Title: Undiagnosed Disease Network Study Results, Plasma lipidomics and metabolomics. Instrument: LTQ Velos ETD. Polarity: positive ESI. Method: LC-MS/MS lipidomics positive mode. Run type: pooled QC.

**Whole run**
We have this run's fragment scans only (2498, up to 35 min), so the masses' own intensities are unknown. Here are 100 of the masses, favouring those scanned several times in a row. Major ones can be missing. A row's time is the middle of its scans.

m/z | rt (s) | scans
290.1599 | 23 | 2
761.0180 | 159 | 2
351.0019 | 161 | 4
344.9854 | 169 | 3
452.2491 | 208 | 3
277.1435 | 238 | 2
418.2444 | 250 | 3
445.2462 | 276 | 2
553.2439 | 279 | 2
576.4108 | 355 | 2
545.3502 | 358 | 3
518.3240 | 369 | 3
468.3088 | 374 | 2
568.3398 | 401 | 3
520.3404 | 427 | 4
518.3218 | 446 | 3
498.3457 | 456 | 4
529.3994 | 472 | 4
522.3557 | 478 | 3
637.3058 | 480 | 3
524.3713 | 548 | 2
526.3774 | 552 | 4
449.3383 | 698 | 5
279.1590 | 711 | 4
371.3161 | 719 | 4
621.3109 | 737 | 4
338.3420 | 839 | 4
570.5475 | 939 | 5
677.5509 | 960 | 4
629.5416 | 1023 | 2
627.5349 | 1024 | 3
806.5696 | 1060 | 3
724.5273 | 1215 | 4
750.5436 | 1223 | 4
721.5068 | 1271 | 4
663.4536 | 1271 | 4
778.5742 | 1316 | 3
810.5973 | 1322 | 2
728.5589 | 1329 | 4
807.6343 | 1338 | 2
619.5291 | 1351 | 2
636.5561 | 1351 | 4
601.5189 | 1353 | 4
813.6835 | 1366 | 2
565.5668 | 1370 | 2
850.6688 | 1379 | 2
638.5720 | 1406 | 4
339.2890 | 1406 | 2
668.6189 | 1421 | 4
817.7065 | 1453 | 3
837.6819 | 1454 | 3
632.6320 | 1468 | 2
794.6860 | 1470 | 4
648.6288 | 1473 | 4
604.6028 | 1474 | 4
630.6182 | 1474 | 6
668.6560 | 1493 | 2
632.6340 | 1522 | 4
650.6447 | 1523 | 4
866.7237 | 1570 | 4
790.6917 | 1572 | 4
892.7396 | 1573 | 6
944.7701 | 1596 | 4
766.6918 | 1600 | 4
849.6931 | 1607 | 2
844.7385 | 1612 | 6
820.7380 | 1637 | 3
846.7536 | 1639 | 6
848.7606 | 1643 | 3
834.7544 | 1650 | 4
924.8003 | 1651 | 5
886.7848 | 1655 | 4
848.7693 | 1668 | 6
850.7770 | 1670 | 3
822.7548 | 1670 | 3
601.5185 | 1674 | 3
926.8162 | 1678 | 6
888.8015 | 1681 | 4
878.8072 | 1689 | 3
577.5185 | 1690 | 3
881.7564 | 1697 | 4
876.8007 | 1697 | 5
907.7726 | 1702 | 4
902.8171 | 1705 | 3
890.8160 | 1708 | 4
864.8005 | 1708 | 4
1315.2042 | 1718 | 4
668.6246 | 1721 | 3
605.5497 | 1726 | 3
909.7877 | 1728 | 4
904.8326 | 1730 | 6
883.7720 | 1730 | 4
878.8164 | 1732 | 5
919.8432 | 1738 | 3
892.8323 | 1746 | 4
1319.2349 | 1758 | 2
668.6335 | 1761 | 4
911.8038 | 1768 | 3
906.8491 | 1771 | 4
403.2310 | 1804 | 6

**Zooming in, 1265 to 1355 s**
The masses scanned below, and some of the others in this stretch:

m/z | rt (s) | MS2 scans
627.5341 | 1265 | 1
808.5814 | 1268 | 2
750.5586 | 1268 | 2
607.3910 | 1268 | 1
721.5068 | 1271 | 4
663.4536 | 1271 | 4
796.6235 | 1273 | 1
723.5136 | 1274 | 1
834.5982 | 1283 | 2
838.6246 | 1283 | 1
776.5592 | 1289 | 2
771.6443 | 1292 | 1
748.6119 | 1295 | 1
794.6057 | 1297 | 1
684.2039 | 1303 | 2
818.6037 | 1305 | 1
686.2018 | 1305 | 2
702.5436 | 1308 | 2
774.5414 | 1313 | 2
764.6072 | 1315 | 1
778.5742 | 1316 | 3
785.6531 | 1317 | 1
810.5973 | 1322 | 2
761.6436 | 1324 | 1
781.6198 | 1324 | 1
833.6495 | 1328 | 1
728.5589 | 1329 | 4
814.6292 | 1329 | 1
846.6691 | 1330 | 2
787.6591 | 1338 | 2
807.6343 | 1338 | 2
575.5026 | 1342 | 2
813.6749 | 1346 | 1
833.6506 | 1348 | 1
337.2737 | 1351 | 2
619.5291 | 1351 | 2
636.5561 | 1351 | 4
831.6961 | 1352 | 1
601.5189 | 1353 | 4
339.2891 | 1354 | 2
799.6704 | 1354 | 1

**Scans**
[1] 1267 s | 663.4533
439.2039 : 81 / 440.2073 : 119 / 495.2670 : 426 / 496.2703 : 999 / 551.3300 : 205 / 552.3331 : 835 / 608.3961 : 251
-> [M+H]+ of C42H63O4P, probably Tris(2,4-di-tert-butylphenyl)phosphate, CC(C)(C)c1ccc(OP(=O)(Oc2ccc(C(C)(C)C)cc2C(C)(C)C)Oc2ccc(C(C)(C)C)cc2C(C)(C)C)c(C(C)(C)C)c1.

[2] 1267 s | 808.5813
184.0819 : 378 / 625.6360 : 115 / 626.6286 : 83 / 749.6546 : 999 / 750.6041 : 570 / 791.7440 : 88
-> Tentative composition C44H84NNaO8P+. A better scan would help confirm this.

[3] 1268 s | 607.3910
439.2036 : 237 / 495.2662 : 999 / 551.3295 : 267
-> Ion C38H56O4P+, likely [M+H]+ of C38H55O4P; structure open. Class: Organic phosphoric acids and derivatives.
Candidates for C38H55O4P [M+H]+, with the chance of each: CC(C)(C)c1ccc(OP(=O)(Oc2ccc(C(C)(C)C)cc2C(C)(C)C)Oc2ccc(C(C)(C)C)cc2C(C)(C)C)cc1 (in silico) 16% | (2-tert-butylphenyl) bis(2,4-ditert-butylphenyl) phosphate, CC(C)(C)c1ccc(OP(=O)(Oc2ccccc2C(C)(C)C)Oc2ccc(C(C)(C)C)cc2C(C)(C)C)c(C(C)(C)C)c1 4% | something else 80%
Peak assignments: 439.2036 C26H32O4P+ (loss of C12H24) | 495.2662 C30H40O4P+ (loss of C8H16) | 551.3295 C34H48O4P+ (loss of C4H8)

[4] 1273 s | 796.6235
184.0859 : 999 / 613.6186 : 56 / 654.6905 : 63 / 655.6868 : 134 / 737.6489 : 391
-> A weak lead: PC 38:2, C46H88NO8P, [M+H-H2O]+.

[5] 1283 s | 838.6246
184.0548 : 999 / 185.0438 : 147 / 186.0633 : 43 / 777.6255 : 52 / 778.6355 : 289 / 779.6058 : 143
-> Tentative composition C48H87NO8P+. The selected precursor is its M+2 isotope peak.

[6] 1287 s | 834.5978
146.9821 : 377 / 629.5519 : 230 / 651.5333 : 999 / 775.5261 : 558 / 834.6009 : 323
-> Tentative composition C46H86NNaO8P+. Class: Glycerophospholipids.
Peak assignments: 146.9821 C2H5NaO4P+ | 629.5519 C41H73O4+ | 775.5261 C43H77NaO8P+ (loss of C3H9N) | 834.6009 C46H86NNaO8P+ (precursor)

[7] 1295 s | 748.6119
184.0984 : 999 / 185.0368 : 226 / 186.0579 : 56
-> Tentative composition C42H85NO7P+. The selected precursor is its M+2 isotope peak.

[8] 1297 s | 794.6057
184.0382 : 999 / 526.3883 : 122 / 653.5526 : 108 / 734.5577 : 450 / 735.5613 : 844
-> Tentative composition C46H85NO7P+. A better scan would help confirm this.

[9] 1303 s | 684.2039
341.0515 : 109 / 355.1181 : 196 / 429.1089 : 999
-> Reads as siloxane background ion. A better scan would help confirm this.

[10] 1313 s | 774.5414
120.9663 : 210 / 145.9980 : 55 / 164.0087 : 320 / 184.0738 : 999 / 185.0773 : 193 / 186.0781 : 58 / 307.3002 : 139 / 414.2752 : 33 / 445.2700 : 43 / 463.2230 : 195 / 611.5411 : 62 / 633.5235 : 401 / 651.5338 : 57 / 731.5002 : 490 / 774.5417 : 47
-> Tentative composition C43H78NNaO7P+. Class: Glycerophospholipids. A better scan would help confirm this.
Peak assignments: 145.9980 C2H6NNaO3P+ | 164.0087 C2H8NNaO4P+ | 307.3002 C21H39O+ | 463.2230 C23H37NaO6P+ | 611.5411 C41H71O3+ (loss of C2H7NNaO4P) | 731.5002 C41H73NaO7P+ (loss of C2H5N) | 774.5417 C43H78NNaO7P+ (precursor)

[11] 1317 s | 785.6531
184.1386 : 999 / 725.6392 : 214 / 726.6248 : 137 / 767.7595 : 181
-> Probably SM 40:2;O2, C45H89N2O6P, as [M+H]+.

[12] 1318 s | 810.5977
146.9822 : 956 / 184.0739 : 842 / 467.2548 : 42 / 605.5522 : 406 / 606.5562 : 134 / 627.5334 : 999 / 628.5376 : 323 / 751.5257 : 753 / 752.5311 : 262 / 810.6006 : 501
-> Ion formula C44H86NNaO8P+; adduct and structure open. A better scan would help confirm this.
Peak assignments: 146.9822 C2H5NaO4P+ | 467.2548 C23H41NaO6P+ | 605.5522 C39H73O4+ | 751.5257 C41H77NaO8P+ (loss of C3H9N) | 810.6006 C44H86NNaO8P+ (precursor)

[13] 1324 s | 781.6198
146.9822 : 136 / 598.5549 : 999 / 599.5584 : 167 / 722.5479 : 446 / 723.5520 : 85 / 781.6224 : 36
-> Ion C43H87N2NaO6P+, likely [M+Na]+ of C43H87N2O6P; structure open. Class: Sphingolipids.
Peak assignments: 146.9822 C2H5NaO4P+ | 722.5479 C40H78NNaO6P+ (loss of C3H9N) | 781.6224 C43H87N2NaO6P+ (precursor)

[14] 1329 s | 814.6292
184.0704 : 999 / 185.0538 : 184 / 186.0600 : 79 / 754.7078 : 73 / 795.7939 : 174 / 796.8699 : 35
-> Tentative composition C46H89NO8P+. A better scan would help confirm this.

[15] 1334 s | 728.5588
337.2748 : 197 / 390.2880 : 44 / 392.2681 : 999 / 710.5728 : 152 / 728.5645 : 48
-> Tentative composition C41H79NO7P+. Class: Glycerophospholipids.
Peak assignments: 337.2748 C21H37O3+ | 728.5645 C41H79NO7P+ (precursor)

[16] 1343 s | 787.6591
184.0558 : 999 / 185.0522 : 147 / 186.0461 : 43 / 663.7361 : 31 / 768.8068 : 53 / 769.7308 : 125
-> Tentative composition C45H90N2O6P+. The selected precursor is its M+2 isotope peak.

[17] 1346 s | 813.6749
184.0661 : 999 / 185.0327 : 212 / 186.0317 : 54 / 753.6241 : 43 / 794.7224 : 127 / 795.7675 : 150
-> Tentative composition C47H92N2O6P+. The selected precursor is its M+2 isotope peak.

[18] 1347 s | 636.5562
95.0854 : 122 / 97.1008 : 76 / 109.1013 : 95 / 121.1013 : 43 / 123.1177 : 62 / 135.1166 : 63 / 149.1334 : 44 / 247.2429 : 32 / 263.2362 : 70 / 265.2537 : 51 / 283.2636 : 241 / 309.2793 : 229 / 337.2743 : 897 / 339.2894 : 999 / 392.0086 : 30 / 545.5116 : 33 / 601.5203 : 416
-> [M+NH4]+ of DG 18:1_18:2, C39H70O5 (rule-based lipid annotation).
Peak assignments: 95.0854 C7H11+ | 97.1008 C7H13+ | 109.1013 C8H13+ | 121.1013 C9H13+ | 123.1177 C9H15+ | 135.1166 C10H15+ | 149.1334 C11H17+ | 263.2362 C18H31O+ | 265.2537 C18H33O+ | 283.2636 C18H35O2+ | 309.2793 C20H37O2+ | 337.2743 C21H37O3+ | 339.2894 C21H39O3+ | 601.5203 C39H69O4+ (loss of H2O + NH3)

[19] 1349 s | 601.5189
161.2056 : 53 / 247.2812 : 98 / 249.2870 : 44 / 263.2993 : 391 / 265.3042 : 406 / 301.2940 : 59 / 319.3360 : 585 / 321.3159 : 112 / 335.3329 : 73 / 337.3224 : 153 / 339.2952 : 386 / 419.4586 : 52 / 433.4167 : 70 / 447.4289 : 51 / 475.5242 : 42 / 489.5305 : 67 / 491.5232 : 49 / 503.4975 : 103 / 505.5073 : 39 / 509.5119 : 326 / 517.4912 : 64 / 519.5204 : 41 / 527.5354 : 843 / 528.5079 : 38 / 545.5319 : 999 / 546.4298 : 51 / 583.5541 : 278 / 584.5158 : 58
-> Appears at about the same time as scan 18, and the two masses fit one molecule, C39H70O5, as [M+NH4]+ there and [M+H-H2O]+ here. That would make the ion C39H69O4+.

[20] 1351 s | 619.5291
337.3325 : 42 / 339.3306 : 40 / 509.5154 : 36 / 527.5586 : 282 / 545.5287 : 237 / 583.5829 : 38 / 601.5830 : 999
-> Elutes with scan 18, and together they fit one molecule, C39H70O5, as [M+NH4]+ there and [M+H]+ here. Without that clue: Reads as inorganic or metal-containing ion.

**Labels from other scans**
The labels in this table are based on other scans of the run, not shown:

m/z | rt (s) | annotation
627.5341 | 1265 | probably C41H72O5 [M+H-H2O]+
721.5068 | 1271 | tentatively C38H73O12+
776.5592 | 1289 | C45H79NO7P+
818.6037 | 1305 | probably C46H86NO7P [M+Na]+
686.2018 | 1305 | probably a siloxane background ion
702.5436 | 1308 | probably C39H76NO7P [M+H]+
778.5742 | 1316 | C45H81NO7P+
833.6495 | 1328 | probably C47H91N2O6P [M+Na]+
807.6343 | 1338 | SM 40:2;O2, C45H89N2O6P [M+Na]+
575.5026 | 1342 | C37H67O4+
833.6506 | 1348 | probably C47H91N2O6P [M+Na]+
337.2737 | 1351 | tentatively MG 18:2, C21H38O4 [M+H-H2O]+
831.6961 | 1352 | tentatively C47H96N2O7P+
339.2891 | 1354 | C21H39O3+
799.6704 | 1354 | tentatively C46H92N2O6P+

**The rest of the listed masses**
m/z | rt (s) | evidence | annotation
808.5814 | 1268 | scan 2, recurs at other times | tentatively C44H84NNaO8P+ (perhaps background, or a peak's tail)
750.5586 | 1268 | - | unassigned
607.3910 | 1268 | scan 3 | probably C38H55O4P [M+H]+
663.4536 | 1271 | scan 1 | likely Tris(2,4-di-tert-butylphenyl)phosphate, C42H63O4P [M+H]+, usually a lab contaminant
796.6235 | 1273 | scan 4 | tentatively PC 38:2, C46H88NO8P [M+H-H2O]+
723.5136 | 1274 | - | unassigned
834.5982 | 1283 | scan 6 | tentatively C46H86NNaO8P+
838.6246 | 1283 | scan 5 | perhaps an isotope peak of C48H87NO8P+
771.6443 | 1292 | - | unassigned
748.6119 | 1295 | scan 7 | perhaps an isotope peak of C42H85NO7P+
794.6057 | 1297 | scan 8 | tentatively C46H85NO7P+
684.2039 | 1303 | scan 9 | probably a siloxane background ion
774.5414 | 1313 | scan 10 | tentatively C43H78NNaO7P+
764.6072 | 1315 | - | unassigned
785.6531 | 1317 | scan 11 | likely SM 40:2;O2, C45H89N2O6P [M+H]+
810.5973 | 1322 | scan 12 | probably C44H86NNaO8P+
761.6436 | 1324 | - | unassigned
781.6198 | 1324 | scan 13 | probably C43H87N2O6P [M+Na]+
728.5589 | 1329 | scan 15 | tentatively C41H79NO7P+
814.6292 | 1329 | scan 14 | tentatively C46H89NO8P+
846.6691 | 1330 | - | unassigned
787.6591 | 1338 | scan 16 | perhaps an isotope peak of C45H90N2O6P+
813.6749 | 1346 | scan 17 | perhaps an isotope peak of C47H92N2O6P+
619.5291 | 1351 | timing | probably [M+H]+ of the molecule that gives 636.5561 (DG 18:1_18:2)
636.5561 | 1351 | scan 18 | DG 18:1_18:2, C39H70O5 [M+NH4]+
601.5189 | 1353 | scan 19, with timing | probably [M+H-H2O]+ of the molecule that gives 636.5561 (DG 18:1_18:2)

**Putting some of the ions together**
- At 1351 s, 3 masses probably come from one molecule, DG 18:1_18:2 (C39H70O5): 636.5561 [M+NH4]+, 619.5291 [M+H]+ and 601.5189 [M+H-H2O]+.